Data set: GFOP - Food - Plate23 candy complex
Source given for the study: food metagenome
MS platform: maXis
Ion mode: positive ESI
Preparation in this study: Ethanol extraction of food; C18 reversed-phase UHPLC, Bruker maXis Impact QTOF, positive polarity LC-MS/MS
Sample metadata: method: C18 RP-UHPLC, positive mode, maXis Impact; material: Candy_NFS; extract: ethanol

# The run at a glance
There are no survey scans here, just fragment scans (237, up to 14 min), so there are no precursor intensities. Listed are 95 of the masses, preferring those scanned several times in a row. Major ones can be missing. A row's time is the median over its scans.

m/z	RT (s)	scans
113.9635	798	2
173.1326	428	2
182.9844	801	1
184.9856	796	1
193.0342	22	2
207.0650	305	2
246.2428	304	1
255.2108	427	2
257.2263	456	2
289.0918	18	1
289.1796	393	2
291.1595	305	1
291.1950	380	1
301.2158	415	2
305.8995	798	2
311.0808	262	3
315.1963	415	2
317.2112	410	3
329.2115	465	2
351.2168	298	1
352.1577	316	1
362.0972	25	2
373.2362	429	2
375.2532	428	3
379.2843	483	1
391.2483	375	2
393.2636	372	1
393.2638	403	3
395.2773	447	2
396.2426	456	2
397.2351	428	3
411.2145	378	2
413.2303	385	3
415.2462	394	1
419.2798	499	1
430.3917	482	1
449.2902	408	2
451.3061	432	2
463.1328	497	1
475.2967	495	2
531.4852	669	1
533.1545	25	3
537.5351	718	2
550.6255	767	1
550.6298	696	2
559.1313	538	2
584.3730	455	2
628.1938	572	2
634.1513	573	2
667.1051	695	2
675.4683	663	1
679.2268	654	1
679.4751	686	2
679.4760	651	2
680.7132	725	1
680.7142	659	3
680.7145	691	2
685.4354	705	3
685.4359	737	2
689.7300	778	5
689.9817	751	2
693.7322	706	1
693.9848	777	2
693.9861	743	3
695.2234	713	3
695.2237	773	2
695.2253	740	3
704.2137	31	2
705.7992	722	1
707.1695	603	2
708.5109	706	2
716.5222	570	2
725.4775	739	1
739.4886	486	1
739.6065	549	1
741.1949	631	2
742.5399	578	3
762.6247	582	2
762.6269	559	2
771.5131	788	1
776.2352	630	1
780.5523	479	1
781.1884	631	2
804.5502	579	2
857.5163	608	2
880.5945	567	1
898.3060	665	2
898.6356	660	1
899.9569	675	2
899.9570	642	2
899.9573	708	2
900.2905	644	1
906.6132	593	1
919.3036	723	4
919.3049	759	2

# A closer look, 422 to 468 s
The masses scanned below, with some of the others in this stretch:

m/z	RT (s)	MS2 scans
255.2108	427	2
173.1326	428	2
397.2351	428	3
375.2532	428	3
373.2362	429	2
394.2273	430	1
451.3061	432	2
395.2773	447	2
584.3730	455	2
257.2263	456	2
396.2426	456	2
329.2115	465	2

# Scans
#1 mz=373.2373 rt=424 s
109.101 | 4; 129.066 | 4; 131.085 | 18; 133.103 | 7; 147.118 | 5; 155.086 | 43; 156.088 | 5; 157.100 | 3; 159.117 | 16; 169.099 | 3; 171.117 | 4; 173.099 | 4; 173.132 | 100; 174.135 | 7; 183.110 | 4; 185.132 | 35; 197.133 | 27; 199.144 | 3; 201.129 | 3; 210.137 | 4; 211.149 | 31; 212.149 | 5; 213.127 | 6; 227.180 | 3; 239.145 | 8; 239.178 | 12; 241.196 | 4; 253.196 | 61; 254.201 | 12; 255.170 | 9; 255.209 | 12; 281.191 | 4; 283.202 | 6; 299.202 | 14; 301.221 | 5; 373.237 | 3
Ion formula C23H33O4+; adduct and structure open. Estimated probability 0.96.
Possible structures for C23H32O4 [M+H]+ (probability):
CC(=O)OC1CCC2(C)C(=CCC3C2CCC2(C)C3CC3OC32C(C)=O)C1: 0.14
COC(=O)C1(C)C(OC(C)=O)CCC2(C)c3ccc(C(C)C)cc3CCC21: 0.03
other: 0.83
Assigned peaks:
373.237 precursor
299.202 C20H27O2+
255.209 C19H27+
253.196 C19H25+
239.178 C18H23+
213.127 C15H17O+
211.149 C16H19+
197.133 C15H17+
185.132 C14H17+
173.132 C13H17+
171.117 C13H15+
159.117 C12H15+
155.086 C12H11+
131.085 C10H11+

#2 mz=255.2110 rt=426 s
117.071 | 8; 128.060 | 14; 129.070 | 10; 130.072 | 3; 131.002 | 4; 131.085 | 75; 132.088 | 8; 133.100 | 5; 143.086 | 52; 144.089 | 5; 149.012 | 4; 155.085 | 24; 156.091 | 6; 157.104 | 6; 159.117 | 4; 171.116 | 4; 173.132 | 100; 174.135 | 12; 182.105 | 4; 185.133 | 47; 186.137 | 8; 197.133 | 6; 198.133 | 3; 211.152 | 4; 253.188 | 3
Ion formula C19H27+; adduct and structure open. Estimated probability 0.99.
Possible structures (probability):
18-Norabieta-8,11,13-trien-4-ol, CC(C)c1ccc2c(c1)CCC1C(C)(O)CCCC21C as [M+H-H2O]+: 0.16
CC1=CCCC2(C)c3ccc(C(C)C)cc3CCC12 as [M+H]+ (in silico): 0.06
CC1=CCC2(C)c3ccc(C(C)C)cc3CCC2C1 as [M+H]+: 0.04
other: 0.74
Assigned peaks:
197.133 C15H17+
185.133 C14H17+
173.132 C13H17+
171.116 C13H15+
155.085 C12H11+
143.086 C11H11+
131.085 C10H11+
129.070 C10H9+

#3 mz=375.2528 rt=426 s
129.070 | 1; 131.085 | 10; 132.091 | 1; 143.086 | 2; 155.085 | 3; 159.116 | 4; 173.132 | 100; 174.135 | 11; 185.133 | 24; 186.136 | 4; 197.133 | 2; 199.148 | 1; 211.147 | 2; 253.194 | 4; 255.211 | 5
Ion formula C23H35O4+; adduct and structure open. Estimated probability 0.99.
Assigned peaks:
255.211 C19H27+
253.194 C19H25+
185.133 C14H17+
173.132 C13H17+
159.116 C12H15+
131.085 C10H11+

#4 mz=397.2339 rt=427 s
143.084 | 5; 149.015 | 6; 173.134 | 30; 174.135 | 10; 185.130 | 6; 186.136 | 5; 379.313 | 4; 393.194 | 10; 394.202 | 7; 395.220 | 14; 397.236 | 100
C23H34NaO4+; most likely C23H34O4 as [M+Na]+. No structure assigned.

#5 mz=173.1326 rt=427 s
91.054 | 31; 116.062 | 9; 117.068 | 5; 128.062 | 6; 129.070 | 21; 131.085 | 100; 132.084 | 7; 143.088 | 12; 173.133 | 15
Ion formula C13H17+; adduct and structure open. Estimated probability 1.00.
Assigned peaks:
173.133 precursor
131.085 C10H11+
129.070 C10H9+
91.054 C7H7+

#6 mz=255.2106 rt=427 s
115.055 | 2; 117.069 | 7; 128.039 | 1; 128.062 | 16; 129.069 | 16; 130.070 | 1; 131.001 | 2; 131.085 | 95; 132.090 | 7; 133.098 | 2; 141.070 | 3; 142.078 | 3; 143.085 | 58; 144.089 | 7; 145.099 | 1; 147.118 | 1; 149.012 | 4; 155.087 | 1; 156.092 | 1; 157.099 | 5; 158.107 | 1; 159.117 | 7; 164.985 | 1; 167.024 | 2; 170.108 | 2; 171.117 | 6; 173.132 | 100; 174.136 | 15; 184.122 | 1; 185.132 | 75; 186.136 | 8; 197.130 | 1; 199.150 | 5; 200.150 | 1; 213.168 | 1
Ion formula C19H27+; adduct and structure open. Estimated probability 0.99.
Assigned peaks:
185.132 C14H17+
173.132 C13H17+
171.117 C13H15+
159.117 C12H15+
143.085 C11H11+
131.085 C10H11+
129.069 C10H9+
128.062 C10H8+•
117.069 C9H9+

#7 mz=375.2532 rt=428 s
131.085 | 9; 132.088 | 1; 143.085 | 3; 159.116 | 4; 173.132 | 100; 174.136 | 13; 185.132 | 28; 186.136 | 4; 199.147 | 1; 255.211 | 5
Comes out with scan 4, and together they fit one molecule, C23H34O4, as [M+Na]+ there and [M+H]+ here. That would make the ion C23H35O4+.
Assigned peaks:
255.211 C19H27+
185.132 C14H17+
173.132 C13H17+
131.085 C10H11+

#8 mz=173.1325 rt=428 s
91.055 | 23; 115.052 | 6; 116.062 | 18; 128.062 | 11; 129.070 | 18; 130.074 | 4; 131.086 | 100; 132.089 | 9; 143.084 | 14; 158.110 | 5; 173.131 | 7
Ion formula C13H17+; adduct and structure open. Estimated probability 1.00.
Assigned peaks:
173.131 precursor
131.086 C10H11+
129.070 C10H9+
116.062 C9H8+•
91.055 C7H7+

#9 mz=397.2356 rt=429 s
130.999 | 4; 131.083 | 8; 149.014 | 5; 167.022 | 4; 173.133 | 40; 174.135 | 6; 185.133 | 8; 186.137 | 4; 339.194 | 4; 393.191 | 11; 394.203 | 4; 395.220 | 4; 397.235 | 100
C23H34NaO4+; most likely C23H34O4 as [M+Na]+. No structure assigned. Estimated probability 0.76.
Possible structures for C23H34O4 [M+Na]+ (probability):
Calcitroate, C=C1C(=CC=C2CCCC3(C)C2CCC3C(C)CC(=O)O)CC(O)CC1O: 0.23
Digitoxigenin, CC12CCC(O)CC1CCC1C2CCC2(C)C(C3=CC(=O)OC3)CCC12O: 0.09
CC1(C2CC=C3C4CC(O)C56CC5CCC6(C)C4CC(O)C32C)OCCO1: 0.05
other: 0.63
Assigned peaks:
397.235 precursor
185.133 C14H17+
173.133 C13H17+

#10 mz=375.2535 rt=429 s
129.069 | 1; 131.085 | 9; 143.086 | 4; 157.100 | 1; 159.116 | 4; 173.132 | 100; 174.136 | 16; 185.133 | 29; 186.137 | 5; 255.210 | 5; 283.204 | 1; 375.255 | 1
Elutes with scan 4, and together they fit one molecule, C23H34O4, as [M+Na]+ there and [M+H]+ here. That would make the ion C23H35O4+.
Assigned peaks:
375.255 precursor
255.210 C19H27+
185.133 C14H17+
173.132 C13H17+
143.086 C11H11+
131.085 C10H11+

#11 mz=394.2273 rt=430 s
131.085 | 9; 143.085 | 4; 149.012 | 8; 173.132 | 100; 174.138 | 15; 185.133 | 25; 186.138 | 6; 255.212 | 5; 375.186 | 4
Fragments with one fitting formula: 173.132 C13H17+, 131.085 C10H11+. Formula: undetermined. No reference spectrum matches.

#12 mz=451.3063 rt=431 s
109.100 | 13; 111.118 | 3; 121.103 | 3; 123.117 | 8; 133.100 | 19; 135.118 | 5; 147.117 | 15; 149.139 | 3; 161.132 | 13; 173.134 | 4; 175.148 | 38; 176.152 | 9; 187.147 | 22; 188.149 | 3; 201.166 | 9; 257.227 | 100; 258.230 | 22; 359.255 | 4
Tentative composition C26H43O6+. Estimated probability 0.70.
Possible structures for C26H42O6 [M+H]+ (probability):
CC(C)C1=CC2=C(CC1)C1(C)CCCC(C)(C(=O)OCC(O)COCC(O)CO)C1CC2 (in silico): 0.15
other: 0.85
Assigned peaks:
257.227 C19H29+
187.147 C14H19+
175.148 C13H19+
161.132 C12H17+
147.117 C11H15+
133.100 C10H13+
123.117 C9H15+
109.100 C8H13+

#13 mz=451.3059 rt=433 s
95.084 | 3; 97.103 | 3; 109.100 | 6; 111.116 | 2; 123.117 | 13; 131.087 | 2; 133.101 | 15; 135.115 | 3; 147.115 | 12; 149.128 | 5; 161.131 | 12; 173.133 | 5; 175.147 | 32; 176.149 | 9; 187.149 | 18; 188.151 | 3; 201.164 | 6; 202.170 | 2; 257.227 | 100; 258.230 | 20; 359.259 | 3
Tentative composition C26H43O6+. Estimated probability 0.70.
Possible structures for C26H42O6 [M+H]+ (probability):
CC(C)C1=CC2=C(CC1)C1(C)CCCC(C)(C(=O)OCC(O)COCC(O)CO)C1CC2 (in silico): 0.15
other: 0.85
Assigned peaks:
257.227 C19H29+
201.164 C15H21+
187.149 C14H19+
175.147 C13H19+
173.133 C13H17+
133.101 C10H13+
123.117 C9H15+

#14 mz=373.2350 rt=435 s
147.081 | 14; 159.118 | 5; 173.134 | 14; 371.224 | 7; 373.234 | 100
Tentative composition C21H34NaO4+.

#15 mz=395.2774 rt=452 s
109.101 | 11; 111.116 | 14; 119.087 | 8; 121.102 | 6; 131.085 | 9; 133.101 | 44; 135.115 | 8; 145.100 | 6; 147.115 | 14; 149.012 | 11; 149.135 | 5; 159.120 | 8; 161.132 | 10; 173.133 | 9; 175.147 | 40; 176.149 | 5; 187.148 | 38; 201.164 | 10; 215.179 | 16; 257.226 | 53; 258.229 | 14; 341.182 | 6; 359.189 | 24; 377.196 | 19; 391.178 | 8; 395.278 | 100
Fragments with one fitting formula: 173.133 C13H17+, 161.132 C12H17+, 145.100 C11H13+, 133.101 C10H13+, 131.085 C10H11+, 111.116 C8H15+, 109.101 C8H13+. Formula: undetermined. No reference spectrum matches.

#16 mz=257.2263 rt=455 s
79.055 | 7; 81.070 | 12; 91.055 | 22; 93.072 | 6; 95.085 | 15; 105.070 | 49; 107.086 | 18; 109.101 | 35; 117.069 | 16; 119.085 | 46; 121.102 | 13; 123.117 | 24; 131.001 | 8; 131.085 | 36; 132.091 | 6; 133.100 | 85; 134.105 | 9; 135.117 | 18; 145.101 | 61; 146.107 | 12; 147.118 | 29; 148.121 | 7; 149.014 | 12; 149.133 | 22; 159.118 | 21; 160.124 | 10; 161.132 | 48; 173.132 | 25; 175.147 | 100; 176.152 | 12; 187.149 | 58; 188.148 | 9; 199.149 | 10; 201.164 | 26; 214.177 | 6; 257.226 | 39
Ion formula C19H29+; adduct and structure open. Estimated probability 0.99.
Assigned peaks:
257.226 precursor
201.164 C15H21+
175.147 C13H19+
173.132 C13H17+
161.132 C12H17+
160.124 C12H16+•
149.133 C11H17+
145.101 C11H13+
135.117 C10H15+
133.100 C10H13+
131.085 C10H11+
123.117 C9H15+
121.102 C9H13+
119.085 C9H11+
109.101 C8H13+
107.086 C8H11+
105.070 C8H9+
95.085 C7H11+
91.055 C7H7+
81.070 C6H9+
79.055 C6H7+

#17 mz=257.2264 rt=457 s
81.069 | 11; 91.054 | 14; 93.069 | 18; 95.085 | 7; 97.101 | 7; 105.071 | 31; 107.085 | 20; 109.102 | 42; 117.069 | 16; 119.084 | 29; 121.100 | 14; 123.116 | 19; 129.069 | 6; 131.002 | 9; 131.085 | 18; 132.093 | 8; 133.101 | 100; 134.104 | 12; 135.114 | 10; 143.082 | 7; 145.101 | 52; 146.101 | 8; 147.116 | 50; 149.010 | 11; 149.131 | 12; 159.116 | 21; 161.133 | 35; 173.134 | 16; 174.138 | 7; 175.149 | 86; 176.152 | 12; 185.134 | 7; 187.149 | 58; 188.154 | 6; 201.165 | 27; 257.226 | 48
Ion formula C19H29+; adduct and structure open. Estimated probability 0.99.
Assigned peaks:
257.226 precursor
187.149 C14H19+
175.149 C13H19+
161.133 C12H17+
159.116 C12H15+
147.116 C11H15+
145.101 C11H13+
133.101 C10H13+
131.085 C10H11+
129.069 C10H9+
123.116 C9H15+
121.100 C9H13+
117.069 C9H9+
109.102 C8H13+
107.085 C8H11+
97.101 C7H13+
95.085 C7H11+
93.069 C7H9+
91.054 C7H7+
81.069 C6H9+

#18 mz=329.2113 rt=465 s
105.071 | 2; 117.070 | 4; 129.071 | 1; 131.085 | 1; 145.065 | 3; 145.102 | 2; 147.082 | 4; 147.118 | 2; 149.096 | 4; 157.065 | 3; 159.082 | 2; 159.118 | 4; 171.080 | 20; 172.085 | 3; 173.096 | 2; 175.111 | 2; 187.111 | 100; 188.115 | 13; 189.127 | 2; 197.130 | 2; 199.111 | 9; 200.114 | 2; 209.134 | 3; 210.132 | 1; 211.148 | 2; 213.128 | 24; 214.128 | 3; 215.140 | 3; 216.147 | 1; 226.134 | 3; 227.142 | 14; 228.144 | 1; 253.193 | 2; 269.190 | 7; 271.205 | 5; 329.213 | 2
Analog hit: 1,4a-dimethyl-9-oxo-7-propan-2-yl-3,4,10,10a-tetrahydro-2H-phenanthrene-1-carboxylic acid | CC(C)c1ccc2c(c1)C(=O)CC1C(C)(C(=O)O)CCCC21C | [M+H]+ | delta +14.0157 | +CH2. Formula C21H28O3, [M+H]+. Most simply one more CH2 (methylated form or homolog), position undetermined. The formula is firmer than the structure.
Assigned peaks:
329.213 precursor
271.205 C19H27O+
269.190 C19H25O+
227.142 C16H19O+
213.128 C15H17O+
199.111 C14H15O+
187.111 C13H15O+
173.096 C12H13O+
171.080 C12H11O+
157.065 C11H9O+
145.065 C10H9O+
131.085 C10H11+

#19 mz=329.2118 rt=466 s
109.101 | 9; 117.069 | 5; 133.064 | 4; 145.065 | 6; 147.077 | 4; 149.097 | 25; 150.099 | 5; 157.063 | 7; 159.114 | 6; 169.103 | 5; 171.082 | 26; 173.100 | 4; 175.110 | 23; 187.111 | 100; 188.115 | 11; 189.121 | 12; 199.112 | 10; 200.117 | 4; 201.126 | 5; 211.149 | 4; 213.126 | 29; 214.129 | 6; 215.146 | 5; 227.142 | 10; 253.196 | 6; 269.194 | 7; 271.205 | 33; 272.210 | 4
C21H29O3+; most likely C21H28O3 as [M+H]+. No structure assigned. Estimated probability 0.90.
Possible structures for C21H28O3 [M+H]+ (probability):
methyl 7-oxodehydroabietate, COC(=O)C1(C)CCCC2(C)c3ccc(C(C)C)cc3C(=O)CC12: 0.49
COC(=O)C1(C)CCCC2(C)c3cc(O)c(C(C)C)cc3C=CC12: 0.10
C=C(C)c1cc(O)cc2c1CCC1C(C)(C(=O)OC)CCCC21C: 0.08
other: 0.33
Assigned peaks:
271.205 C19H27O+
227.142 C16H19O+
213.126 C15H17O+
199.112 C14H15O+
187.111 C13H15O+
149.097 C10H13O+
145.065 C10H9O+
109.101 C8H13+

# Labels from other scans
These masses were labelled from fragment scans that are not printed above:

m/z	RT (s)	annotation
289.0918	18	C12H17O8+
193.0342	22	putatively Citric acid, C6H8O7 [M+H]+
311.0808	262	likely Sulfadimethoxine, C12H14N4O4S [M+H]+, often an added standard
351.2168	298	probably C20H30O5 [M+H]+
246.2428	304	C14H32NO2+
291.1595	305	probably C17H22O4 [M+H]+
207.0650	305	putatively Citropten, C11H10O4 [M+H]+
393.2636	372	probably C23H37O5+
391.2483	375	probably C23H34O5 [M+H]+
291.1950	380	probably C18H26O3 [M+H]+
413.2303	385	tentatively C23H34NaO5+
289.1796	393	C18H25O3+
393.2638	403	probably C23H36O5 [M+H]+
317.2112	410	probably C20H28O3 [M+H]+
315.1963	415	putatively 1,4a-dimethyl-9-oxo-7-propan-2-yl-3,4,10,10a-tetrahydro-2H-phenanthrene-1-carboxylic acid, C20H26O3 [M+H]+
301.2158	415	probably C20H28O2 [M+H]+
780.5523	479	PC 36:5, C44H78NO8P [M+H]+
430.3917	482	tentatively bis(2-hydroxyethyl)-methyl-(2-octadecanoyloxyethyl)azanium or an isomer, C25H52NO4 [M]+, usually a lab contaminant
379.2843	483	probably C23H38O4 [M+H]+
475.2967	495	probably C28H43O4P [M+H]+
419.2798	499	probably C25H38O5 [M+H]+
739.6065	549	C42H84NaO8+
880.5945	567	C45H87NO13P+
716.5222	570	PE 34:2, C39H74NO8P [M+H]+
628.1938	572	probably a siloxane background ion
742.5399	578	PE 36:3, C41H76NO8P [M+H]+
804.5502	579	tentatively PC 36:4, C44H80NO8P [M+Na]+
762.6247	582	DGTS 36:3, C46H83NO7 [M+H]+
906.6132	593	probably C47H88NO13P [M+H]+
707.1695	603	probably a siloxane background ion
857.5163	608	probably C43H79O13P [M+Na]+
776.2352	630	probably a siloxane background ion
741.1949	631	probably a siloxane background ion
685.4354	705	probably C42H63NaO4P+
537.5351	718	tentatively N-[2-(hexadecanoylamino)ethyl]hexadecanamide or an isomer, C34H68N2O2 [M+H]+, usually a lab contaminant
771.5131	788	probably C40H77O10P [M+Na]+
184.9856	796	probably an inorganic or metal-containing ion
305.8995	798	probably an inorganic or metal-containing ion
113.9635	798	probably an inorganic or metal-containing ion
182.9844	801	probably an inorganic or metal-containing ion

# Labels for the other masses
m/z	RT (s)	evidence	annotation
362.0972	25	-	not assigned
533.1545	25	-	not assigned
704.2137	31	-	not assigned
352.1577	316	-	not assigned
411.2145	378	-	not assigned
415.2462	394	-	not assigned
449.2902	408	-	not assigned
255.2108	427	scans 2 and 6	C19H27+
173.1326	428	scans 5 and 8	C13H17+
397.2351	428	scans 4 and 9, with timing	probably [M+Na]+ of the molecule that gives 375.2532 (C23H34O4)
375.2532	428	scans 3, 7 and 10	probably C23H34O4 [M+H]+
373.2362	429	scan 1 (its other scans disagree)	C23H33O4+
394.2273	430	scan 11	not assigned
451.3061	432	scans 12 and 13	tentatively C26H43O6+
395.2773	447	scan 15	not assigned
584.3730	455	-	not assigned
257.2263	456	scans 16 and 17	C19H29+
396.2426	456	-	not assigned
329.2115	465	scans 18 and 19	probably C21H28O3 [M+H]+
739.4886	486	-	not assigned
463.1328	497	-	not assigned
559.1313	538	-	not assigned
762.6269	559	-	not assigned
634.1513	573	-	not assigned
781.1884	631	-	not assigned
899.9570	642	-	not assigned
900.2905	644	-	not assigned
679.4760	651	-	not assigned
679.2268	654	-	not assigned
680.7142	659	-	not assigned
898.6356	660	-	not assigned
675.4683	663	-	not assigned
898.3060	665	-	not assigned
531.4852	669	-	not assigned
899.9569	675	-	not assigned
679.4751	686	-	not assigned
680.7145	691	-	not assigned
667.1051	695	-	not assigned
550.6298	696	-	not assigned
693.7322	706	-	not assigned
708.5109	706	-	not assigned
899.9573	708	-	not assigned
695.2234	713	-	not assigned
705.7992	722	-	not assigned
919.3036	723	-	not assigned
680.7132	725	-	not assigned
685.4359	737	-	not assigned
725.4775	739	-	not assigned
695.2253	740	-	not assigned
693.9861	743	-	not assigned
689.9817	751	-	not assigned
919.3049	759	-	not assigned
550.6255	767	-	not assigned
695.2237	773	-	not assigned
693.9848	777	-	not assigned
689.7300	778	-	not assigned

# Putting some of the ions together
- At 428 s, 2 masses probably come from one molecule, C23H34O4: 375.2532 [M+H]+ and 397.2351 [M+Na]+.